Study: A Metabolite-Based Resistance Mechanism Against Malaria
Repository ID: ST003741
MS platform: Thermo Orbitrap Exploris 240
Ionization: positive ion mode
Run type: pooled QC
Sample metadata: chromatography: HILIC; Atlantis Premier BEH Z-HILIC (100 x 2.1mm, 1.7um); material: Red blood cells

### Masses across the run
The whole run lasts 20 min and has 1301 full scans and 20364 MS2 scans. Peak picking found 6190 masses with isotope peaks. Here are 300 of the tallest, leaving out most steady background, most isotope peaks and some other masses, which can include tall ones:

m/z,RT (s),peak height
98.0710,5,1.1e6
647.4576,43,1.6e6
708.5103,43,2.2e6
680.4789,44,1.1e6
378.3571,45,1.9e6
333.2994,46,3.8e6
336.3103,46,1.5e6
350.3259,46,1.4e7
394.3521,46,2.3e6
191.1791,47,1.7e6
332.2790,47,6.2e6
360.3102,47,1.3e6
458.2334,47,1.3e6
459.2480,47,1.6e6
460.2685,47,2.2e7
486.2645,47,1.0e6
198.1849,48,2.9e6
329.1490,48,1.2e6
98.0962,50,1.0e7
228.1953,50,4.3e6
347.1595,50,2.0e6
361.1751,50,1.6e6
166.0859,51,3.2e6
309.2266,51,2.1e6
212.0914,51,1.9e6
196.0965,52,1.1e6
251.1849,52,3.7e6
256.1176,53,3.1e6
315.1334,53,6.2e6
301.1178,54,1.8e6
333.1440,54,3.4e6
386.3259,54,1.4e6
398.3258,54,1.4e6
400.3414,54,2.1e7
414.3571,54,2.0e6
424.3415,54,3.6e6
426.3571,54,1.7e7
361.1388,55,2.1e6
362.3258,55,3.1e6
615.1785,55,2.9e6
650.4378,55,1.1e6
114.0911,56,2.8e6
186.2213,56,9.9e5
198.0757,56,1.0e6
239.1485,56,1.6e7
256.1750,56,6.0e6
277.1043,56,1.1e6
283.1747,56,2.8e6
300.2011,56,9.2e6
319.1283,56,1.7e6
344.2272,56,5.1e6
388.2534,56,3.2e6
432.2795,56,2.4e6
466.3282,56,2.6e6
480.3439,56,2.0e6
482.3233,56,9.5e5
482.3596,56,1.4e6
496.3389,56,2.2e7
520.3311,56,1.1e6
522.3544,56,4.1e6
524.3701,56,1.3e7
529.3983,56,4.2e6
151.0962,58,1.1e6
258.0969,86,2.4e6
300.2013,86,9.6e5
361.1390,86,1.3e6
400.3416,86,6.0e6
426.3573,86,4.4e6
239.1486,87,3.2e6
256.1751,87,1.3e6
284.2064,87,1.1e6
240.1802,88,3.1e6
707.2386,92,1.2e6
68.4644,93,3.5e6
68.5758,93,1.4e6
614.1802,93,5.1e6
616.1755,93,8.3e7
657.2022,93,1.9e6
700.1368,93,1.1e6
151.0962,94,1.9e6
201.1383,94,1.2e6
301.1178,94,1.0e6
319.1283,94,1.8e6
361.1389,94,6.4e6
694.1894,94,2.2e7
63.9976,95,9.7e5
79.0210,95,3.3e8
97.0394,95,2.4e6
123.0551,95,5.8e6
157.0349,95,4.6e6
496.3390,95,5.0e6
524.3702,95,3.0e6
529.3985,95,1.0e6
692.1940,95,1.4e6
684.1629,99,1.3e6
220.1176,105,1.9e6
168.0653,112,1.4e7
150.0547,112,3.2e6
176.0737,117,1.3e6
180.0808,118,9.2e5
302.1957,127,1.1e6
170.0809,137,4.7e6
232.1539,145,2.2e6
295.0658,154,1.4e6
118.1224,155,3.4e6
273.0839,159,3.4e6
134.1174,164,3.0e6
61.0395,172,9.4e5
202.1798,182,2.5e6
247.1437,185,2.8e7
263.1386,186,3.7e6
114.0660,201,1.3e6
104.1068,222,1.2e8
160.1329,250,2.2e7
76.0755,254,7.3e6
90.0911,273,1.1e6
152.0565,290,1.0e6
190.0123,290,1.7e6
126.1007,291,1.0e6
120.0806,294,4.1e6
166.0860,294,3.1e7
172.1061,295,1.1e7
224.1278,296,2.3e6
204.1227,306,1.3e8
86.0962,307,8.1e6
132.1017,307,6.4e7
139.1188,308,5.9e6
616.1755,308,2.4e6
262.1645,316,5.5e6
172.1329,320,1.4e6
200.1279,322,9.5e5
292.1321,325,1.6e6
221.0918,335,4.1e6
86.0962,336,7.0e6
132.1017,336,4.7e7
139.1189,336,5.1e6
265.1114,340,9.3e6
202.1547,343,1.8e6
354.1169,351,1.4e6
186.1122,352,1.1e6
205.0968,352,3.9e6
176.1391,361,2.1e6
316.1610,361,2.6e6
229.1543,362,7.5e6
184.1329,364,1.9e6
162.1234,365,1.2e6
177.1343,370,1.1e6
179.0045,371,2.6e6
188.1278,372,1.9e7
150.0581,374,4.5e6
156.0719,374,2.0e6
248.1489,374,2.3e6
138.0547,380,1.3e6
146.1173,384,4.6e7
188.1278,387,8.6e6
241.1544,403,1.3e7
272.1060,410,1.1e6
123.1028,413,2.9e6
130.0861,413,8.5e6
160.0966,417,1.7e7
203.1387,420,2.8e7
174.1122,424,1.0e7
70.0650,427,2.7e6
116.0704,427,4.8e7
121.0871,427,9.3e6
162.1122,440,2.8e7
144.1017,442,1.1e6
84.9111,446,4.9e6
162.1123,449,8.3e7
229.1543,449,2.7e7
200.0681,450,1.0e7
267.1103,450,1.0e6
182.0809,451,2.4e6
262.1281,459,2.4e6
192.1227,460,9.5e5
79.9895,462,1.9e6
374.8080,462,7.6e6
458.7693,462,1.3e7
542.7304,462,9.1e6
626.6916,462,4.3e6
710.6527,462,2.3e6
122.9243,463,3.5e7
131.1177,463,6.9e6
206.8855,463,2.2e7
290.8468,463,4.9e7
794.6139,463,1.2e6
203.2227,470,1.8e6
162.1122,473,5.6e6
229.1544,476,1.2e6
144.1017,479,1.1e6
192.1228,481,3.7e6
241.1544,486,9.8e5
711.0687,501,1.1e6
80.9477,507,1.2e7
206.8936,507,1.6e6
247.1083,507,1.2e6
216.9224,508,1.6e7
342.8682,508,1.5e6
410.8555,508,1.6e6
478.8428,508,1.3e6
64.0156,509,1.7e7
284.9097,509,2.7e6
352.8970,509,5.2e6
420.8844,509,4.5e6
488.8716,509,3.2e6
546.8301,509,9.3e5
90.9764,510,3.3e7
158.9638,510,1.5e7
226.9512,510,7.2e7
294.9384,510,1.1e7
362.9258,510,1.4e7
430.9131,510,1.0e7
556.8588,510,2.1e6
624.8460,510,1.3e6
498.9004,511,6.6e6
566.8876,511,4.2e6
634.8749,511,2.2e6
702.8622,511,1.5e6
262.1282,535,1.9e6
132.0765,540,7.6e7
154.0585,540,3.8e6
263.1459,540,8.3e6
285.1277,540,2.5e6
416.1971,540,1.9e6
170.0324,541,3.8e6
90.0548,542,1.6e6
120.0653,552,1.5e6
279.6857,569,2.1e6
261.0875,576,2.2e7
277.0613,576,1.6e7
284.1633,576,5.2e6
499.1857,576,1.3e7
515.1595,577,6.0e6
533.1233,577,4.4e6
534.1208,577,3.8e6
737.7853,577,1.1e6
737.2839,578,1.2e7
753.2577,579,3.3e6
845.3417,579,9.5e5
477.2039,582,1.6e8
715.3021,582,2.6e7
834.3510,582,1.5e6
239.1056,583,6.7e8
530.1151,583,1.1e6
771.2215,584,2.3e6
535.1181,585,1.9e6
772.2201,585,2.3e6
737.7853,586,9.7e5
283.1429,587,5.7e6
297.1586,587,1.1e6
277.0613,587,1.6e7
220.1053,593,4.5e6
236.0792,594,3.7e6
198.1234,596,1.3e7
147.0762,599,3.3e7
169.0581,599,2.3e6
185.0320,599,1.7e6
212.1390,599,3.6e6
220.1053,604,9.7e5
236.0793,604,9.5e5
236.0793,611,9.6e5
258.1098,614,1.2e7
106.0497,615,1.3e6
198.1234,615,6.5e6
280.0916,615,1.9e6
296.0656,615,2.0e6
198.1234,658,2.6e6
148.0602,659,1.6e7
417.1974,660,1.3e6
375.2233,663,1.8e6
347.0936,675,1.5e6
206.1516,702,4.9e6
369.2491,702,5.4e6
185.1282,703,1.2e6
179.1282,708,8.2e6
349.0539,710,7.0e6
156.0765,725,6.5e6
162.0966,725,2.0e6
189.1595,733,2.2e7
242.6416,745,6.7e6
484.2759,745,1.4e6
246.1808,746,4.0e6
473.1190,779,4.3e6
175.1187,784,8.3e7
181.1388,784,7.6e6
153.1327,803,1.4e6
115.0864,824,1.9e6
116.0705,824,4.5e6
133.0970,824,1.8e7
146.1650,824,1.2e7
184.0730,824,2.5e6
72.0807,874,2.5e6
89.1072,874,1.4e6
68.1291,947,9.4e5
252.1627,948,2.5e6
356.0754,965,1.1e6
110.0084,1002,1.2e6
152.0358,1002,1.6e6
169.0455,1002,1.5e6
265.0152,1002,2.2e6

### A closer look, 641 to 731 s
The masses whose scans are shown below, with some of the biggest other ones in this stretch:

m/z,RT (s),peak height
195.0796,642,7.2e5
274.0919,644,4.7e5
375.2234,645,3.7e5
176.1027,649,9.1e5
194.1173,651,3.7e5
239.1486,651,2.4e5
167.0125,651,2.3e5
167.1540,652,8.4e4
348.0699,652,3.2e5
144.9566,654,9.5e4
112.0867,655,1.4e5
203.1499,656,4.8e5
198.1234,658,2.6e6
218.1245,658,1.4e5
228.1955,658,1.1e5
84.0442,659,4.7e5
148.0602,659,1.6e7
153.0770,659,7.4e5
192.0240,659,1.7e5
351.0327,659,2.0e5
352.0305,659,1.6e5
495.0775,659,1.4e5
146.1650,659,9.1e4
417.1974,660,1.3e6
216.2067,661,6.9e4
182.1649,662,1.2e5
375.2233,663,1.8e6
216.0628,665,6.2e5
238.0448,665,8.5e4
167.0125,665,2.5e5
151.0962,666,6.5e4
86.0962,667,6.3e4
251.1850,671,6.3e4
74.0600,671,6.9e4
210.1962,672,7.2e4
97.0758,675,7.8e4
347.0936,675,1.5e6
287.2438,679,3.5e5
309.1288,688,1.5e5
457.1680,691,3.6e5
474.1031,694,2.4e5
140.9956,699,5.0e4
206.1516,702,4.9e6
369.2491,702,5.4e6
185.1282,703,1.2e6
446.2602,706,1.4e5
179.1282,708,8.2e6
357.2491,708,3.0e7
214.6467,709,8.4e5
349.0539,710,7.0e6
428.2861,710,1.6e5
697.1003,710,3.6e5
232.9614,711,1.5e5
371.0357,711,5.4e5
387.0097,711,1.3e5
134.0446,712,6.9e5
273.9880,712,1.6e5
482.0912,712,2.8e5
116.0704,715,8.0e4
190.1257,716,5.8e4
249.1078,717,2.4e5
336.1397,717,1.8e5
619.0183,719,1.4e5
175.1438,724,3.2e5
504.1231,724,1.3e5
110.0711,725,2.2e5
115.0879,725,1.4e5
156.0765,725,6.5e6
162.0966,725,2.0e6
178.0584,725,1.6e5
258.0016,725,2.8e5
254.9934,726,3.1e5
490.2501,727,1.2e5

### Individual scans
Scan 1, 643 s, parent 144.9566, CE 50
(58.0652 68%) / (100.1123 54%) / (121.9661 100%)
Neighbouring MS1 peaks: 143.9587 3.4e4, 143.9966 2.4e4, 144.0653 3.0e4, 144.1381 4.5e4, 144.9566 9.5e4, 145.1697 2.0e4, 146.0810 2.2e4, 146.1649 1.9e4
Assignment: Likely inorganic or metal-containing ion. This scan alone may not settle the call. (p = 0.78)

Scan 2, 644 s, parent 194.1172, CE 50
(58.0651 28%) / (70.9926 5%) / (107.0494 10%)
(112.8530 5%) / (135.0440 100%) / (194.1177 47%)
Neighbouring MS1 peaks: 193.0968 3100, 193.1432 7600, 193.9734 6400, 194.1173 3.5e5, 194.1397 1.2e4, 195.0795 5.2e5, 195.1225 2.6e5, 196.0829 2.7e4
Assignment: Precursor loses C3H9N to 135.0440. No confident formula. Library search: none.

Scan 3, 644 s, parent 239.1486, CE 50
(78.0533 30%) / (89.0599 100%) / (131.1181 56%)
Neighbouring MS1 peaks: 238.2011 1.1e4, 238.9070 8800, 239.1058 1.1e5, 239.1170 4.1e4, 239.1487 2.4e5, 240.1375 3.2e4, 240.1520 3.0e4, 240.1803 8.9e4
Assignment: Tentatively pentaethylene glycol, OCCOCCOCCOCCOCCO (C10H22O6, [M+H]+). (p = 0.52).
Ranked candidates for C10H22O6 [M+H]+:
52% pentaethylene glycol, OCCOCCOCCOCCOCCO
48% something else
Peak assignments:
89.0599 = C4H9O2+

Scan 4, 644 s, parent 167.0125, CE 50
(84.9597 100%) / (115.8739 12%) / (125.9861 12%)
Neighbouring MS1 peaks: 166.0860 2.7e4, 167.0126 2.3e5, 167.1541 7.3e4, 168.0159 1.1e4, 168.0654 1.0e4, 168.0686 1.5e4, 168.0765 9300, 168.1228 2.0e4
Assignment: Likely inorganic or metal-containing ion. This scan alone may not settle the call. (p = 0.78)

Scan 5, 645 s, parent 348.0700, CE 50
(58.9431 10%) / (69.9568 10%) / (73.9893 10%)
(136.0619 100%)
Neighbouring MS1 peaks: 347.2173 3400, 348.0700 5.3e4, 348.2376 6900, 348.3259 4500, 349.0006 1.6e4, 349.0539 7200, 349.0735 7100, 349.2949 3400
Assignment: Ion C10H15N5O7P+, likely [M+H]+ of C10H14N5O7P; structure open. (p = 0.83).
Peak assignments:
136.0619 = C5H6N5+

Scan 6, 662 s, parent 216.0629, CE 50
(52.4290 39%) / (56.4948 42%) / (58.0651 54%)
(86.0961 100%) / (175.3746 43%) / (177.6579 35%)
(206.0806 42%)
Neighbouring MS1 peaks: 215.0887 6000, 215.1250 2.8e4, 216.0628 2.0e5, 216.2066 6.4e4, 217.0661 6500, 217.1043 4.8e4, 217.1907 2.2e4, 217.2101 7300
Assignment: Best ion formula, uncertain: C5H15NO6P+. This scan alone may not settle the call. Some main peaks are unassigned, so the spectrum may be mixed.

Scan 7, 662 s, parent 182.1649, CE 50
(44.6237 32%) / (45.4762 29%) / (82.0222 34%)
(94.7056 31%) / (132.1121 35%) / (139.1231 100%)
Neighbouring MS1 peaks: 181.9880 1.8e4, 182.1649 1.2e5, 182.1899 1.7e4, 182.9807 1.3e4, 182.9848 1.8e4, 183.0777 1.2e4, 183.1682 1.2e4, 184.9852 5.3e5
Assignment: Ion C10H20N3+, likely [M+H]+ of C10H19N3; structure open. Some main peaks are unassigned, so the spectrum may be mixed.

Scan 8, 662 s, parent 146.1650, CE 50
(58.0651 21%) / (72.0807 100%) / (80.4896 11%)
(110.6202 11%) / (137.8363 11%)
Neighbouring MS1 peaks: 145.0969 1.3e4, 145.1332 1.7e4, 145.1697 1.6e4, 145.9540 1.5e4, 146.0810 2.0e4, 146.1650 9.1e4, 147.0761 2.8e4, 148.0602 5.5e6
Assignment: Ion C7H20N3+, likely [M+H]+ of C7H19N3; structure open. (p = 0.88). Class: Organonitrogen compounds.
Ranked candidates for C7H19N3 [M+H]+:
37% spermidine, NCCCCNCCCN
5% N,N-Bis(3-aminopropyl)methylamine, CN(CCCN)CCCN
58% something else
Peak assignments:
58.0651 = C3H8N+
72.0807 = C4H10N+

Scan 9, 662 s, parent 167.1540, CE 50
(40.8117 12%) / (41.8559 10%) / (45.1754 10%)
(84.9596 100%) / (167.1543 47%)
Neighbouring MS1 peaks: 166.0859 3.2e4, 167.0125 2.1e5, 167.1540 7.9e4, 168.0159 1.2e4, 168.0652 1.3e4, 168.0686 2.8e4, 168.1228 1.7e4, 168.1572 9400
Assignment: Likely inorganic or metal-containing ion. This scan alone may not settle the call. (p = 0.78) The spectrum may be mixed.

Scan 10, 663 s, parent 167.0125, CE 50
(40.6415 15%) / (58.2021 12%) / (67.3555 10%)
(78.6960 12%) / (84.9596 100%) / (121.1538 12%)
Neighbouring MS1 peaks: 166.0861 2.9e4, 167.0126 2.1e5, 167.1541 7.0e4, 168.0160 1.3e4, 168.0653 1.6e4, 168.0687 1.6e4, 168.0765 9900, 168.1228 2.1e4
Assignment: Likely inorganic or metal-containing ion. This scan alone may not settle the call. (p = 0.78)

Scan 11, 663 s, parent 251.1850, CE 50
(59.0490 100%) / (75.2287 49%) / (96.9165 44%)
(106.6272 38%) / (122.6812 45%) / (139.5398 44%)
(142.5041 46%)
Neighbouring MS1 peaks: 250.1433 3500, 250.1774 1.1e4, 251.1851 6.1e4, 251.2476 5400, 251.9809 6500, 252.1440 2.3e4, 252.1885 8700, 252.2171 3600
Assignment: Best ion formula, uncertain: C12H27O5+. This scan alone may not settle the call. Some main peaks are unassigned, so the spectrum may be mixed.

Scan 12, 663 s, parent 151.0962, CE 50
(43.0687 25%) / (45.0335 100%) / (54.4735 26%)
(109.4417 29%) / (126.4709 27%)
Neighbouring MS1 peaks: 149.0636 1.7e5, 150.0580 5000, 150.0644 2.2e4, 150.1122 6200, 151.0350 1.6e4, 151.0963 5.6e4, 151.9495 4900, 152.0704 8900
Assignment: The ion is C6H15O4+. This scan alone may not settle the call. Some main peaks are unassigned, so the spectrum may be mixed.

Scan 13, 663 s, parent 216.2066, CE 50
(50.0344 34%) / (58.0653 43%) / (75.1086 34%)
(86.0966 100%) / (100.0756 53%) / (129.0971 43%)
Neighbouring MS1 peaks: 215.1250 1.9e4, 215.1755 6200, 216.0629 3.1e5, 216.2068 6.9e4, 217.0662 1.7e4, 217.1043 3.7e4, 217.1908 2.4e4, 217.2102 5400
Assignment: Best ion formula, uncertain: C11H26N3O+. (p = 0.52) The spectrum may be mixed.
Peak assignments:
58.0653 = C3H8N+
86.0966 = C5H12N+
100.0756 = C5H10NO+

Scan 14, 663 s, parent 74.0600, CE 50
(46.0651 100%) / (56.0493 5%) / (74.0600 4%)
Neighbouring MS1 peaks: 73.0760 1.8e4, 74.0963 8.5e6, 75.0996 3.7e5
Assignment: Tentatively Dimethylformamide, CN(C)C=O (C3H7NO, [M+H]+). (p = 0.53) The spectrum may be mixed.
Ranked candidates for C3H7NO [M+H]+:
53% Dimethylformamide, CN(C)C=O
13% N-Methylacetamide, CNC(C)=O
4% Aminoacetone, CC(=O)CN
3% Propanamide, CCC(N)=O
27% something else
Peak assignments:
46.0651 = C2H8N+
56.0493 = C3H6N+
74.0600 = precursor

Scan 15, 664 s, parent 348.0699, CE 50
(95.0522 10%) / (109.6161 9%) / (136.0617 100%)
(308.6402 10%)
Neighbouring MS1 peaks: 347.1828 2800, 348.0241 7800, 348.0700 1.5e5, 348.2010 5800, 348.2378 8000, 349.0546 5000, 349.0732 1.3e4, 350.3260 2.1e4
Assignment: Ion C10H15N5O7P+, likely [M+H]+ of C10H14N5O7P; structure open. This scan alone may not settle the call. (p = 0.79).
Ranked candidates for C10H14N5O7P [M+H]+:
43% adenosine 5'-monophosphate, Nc1ncnc2c1ncn2C1OC(COP(=O)(O)O)C(O)C1O
11% 2'-Adenylic acid, Nc1ncnc2c1ncn2C1OC(CO)C(O)C1OP(=O)(O)O
3% 3'-AMP, Nc1ncnc2c1ncn2C1OC(CO)C(OP(=O)(O)O)C1O
43% something else
Peak assignments:
136.0617 = C5H6N5+

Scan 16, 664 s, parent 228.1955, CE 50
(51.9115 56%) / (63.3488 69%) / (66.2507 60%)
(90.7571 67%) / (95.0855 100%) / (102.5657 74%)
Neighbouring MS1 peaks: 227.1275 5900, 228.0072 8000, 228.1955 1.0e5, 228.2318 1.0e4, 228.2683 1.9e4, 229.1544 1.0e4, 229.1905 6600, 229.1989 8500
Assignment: Best ion formula, uncertain: C13H26NO2+. This scan alone may not settle the call. Some main peaks are unassigned, so the spectrum may be mixed.

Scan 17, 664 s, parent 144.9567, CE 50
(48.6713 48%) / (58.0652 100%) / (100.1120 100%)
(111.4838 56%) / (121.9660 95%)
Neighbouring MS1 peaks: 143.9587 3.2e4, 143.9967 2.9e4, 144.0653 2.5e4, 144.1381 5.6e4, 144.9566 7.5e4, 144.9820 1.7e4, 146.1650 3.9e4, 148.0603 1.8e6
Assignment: Likely inorganic or metal-containing ion. This scan alone may not settle the call. (p = 0.78)

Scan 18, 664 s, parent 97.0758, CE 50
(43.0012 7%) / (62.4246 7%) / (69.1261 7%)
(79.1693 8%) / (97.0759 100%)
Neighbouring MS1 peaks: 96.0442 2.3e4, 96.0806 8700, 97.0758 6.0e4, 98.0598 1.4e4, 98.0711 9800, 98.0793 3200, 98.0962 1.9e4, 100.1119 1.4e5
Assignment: The ion is C5H9N2+. This scan alone may not settle the call.

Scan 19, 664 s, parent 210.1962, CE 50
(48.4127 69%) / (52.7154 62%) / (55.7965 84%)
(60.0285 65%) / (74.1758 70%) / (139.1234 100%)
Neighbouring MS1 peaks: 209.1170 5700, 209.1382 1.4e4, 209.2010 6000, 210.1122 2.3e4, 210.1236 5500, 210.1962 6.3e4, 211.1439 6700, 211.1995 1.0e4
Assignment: Best ion formula, uncertain: C12H24N3+. Some main peaks are unassigned, so the spectrum may be mixed.

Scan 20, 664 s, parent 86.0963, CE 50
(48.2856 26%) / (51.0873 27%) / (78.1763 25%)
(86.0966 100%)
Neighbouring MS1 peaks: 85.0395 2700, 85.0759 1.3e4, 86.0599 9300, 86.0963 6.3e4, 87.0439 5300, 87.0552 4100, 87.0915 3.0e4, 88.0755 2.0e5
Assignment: Best ion formula, uncertain: C5H12N+. This scan alone may not settle the call.

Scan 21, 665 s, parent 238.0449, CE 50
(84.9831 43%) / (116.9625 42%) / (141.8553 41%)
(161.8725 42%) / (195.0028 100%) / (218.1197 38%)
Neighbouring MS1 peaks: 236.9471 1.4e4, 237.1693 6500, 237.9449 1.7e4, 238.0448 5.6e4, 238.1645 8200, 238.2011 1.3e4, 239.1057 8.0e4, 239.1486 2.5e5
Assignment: [M+Na]+ of C5H14NO6P, probably glycerol-3-phosphoethanolamine, NCCOP(=O)(O)OCC(O)CO.

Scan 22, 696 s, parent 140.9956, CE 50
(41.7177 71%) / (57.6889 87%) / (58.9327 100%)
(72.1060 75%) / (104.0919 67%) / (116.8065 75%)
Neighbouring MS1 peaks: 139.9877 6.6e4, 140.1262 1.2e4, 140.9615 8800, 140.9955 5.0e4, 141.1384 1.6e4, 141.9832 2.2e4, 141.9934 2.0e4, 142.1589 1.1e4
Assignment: Likely inorganic or metal-containing ion. This scan alone may not settle the call. (p = 0.78)

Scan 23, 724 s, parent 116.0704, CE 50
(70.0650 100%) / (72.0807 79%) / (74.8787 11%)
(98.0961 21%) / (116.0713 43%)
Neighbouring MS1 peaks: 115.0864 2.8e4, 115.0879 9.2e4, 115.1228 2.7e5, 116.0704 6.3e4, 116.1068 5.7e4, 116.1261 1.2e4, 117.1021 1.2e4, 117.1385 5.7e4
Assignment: Tentatively Proline, O=C(O)C1CCCN1 (C5H9NO2, [M+H]+). (p = 0.52) The spectrum may be mixed.
Ranked candidates for C5H9NO2 [M+H]+:
52% Proline, O=C(O)C1CCCN1
3% Allylglycine, C=CCC(N)C(=O)O
45% something else
Peak assignments:
70.0650 = C4H8N+
72.0807 = C4H10N+
116.0713 = precursor

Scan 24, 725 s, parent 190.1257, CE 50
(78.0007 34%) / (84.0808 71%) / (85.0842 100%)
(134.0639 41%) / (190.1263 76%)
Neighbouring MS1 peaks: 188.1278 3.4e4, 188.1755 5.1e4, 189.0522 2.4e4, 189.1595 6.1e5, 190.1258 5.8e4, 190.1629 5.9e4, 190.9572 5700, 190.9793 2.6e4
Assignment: Ion C9H20NOS+, likely [M+H]+ of C9H19NOS; structure open. (p = 0.85) The spectrum may be mixed.
Ranked candidates for C9H19NOS [M+H]+:
7% 4-tert-butylsulfinylpiperidine, CC(C)(C)S(=O)C1CCNCC1
3% 1-(2-methylpropylsulfinyl)piperidine, CC(C)CS(=O)N1CCCCC1
90% something else
Peak assignments:
78.0007 = CH4NOS+
84.0808 = C5H10N+
134.0639 = C5H12NOS+
190.1263 = precursor

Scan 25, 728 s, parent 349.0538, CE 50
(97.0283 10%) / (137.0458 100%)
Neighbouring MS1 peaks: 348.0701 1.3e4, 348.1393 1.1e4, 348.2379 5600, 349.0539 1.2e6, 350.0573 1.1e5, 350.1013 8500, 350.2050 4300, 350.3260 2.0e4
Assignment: Tentatively Inosine-5'-monophosphate, O=c1nc[nH]c2c1ncn2C1OC(COP(=O)(O)O)C(O)C1O (C10H13N4O8P, [M+H]+). (p = 0.60).
Ranked candidates for C10H13N4O8P [M+H]+:
60% Inosine-5'-monophosphate, O=c1nc[nH]c2c1ncn2C1OC(COP(=O)(O)O)C(O)C1O
6% Inosine 2'-phosphate, O=c1nc[nH]c2c1ncn2C1OC(CO)C(O)C1OP(=O)(O)O
4% O=P(O)(O)OCC1OC(n2cnc3nc(O)ncc32)C(O)C1O
30% something else
Peak assignments:
97.0283 = C5H5O2+
137.0458 = C5H5N4O+

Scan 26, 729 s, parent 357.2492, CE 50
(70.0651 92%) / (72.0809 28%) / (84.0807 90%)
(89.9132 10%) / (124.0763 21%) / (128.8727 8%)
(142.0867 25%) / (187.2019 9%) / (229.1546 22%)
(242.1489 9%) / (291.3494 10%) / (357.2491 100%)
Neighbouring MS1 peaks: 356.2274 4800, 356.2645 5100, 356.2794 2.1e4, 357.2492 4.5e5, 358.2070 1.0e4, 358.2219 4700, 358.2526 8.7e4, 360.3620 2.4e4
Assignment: Ion C17H33N4O4+, likely [M+H]+ of C17H32N4O4; structure open. (p = 0.74).
Peak assignments:
70.0651 = C4H8N+
72.0809 = C4H10N+
84.0807 = C5H10N+
124.0763 = C7H10NO+
142.0867 = C7H12NO2+
229.1546 = C11H21N2O3+
242.1489 = C11H20N3O3+
357.2491 = precursor

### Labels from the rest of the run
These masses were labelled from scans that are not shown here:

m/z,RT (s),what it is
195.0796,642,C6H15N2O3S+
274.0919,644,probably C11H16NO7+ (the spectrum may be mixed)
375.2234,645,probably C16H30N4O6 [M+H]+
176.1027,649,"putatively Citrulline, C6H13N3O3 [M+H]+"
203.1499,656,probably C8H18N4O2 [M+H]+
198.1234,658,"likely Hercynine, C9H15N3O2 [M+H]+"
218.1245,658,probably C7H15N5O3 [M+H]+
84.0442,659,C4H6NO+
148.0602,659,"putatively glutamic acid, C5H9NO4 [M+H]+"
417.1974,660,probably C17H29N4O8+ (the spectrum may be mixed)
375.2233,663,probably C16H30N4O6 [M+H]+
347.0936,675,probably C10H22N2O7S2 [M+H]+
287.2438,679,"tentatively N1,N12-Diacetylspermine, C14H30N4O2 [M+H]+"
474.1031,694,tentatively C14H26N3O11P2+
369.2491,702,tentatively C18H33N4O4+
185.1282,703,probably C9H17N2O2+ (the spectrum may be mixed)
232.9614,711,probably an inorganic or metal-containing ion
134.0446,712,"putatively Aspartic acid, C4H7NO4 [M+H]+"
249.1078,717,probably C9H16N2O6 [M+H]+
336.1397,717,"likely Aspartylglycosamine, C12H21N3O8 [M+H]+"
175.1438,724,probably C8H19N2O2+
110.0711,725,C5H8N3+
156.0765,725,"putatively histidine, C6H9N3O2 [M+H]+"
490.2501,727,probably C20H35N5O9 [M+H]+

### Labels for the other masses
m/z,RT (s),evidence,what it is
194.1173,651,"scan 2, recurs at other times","unknown (perhaps background, or a peak's tail)"
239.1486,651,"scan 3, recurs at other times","tentatively pentaethylene glycol, C10H22O6 [M+H]+, usually a lab contaminant (perhaps background, or a peak's tail)"
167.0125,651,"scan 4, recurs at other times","probably an inorganic or metal-containing ion (perhaps background, or a peak's tail)"
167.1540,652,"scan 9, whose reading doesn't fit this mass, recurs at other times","unknown (perhaps background, or a peak's tail)"
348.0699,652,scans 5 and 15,probably C10H14N5O7P [M+H]+
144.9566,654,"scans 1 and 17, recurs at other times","probably an inorganic or metal-containing ion (perhaps background, or a peak's tail)"
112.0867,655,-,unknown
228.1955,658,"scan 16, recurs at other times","tentatively C13H26NO2+ (the spectrum may be mixed) (perhaps background, or a peak's tail)"
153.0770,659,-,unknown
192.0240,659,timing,probably [M+2Na-H]+ of the molecule that gives 148.0602 (putatively glutamic acid)
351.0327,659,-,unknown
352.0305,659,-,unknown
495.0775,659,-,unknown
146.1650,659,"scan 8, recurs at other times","probably C7H19N3 [M+H]+ (perhaps background, or a peak's tail)"
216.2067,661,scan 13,tentatively C11H26N3O+ (the spectrum may be mixed)
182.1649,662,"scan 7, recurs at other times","probably C10H19N3 [M+H]+ (the spectrum may be mixed) (perhaps background, or a peak's tail)"
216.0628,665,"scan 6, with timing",probably [M+H]+ of the molecule that gives 238.0448 (likely glycerol-3-phosphoethanolamine)
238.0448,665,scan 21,"likely glycerol-3-phosphoethanolamine, C5H14NO6P [M+Na]+"
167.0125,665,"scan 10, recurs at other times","probably an inorganic or metal-containing ion (perhaps background, or a peak's tail)"
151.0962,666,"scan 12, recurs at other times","probably C6H15O4+ (the spectrum may be mixed) (perhaps background, or a peak's tail)"
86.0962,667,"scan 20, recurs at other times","tentatively C5H12N+ (perhaps background, or a peak's tail)"
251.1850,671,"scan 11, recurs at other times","tentatively C12H27O5+ (the spectrum may be mixed) (perhaps background, or a peak's tail)"
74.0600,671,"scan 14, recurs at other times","tentatively Dimethylformamide, C3H7NO [M+H]+ (the spectrum may be mixed), usually a lab contaminant (perhaps background, or a peak's tail)"
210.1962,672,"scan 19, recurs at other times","tentatively C12H24N3+ (the spectrum may be mixed) (perhaps background, or a peak's tail)"
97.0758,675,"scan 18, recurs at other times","probably C5H9N2+ (perhaps background, or a peak's tail)"
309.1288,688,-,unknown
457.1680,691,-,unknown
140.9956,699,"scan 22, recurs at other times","probably an inorganic or metal-containing ion (perhaps background, or a peak's tail)"
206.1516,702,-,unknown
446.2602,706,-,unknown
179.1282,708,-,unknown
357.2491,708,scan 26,probably C17H32N4O4 [M+H]+
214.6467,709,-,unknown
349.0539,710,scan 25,"tentatively Inosine-5'-monophosphate, C10H13N4O8P [M+H]+"
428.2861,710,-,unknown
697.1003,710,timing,probably [2M+H]+ of the molecule that gives 349.0539 (tentatively Inosine-5'-monophosphate)
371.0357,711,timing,probably [M+Na]+ of the molecule that gives 349.0539 (tentatively Inosine-5'-monophosphate)
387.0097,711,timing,probably [M+K]+ of the molecule that gives 349.0539 (tentatively Inosine-5'-monophosphate)
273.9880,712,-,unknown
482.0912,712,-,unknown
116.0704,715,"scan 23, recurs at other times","tentatively Proline, C5H9NO2 [M+H]+ (the spectrum may be mixed) (perhaps background, or a peak's tail)"
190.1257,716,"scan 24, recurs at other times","probably C9H19NOS [M+H]+ (the spectrum may be mixed) (perhaps background, or a peak's tail)"
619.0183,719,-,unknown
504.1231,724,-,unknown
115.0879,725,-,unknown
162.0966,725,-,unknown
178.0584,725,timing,probably [M+Na]+ of the molecule that gives 156.0765 (putatively histidine)
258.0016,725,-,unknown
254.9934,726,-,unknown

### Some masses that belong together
- At 659 s, 2 masses probably come from one molecule, putatively glutamic acid (C5H9NO4): 148.0602 [M+H]+ and 192.0240 [M+2Na-H]+.
- At 665 s, 2 masses probably come from one molecule, likely glycerol-3-phosphoethanolamine (C5H14NO6P): 238.0448 [M+Na]+ and 216.0628 [M+H]+.
- At 710 s, 4 masses probably come from one molecule, tentatively Inosine-5'-monophosphate (C10H13N4O8P): 349.0539 [M+H]+, 371.0357 [M+Na]+, 387.0097 [M+K]+ and 697.1003 [2M+H]+.
- At 725 s, 2 masses probably come from one molecule, putatively histidine (C6H9N3O2): 156.0765 [M+H]+ and 178.0584 [M+Na]+.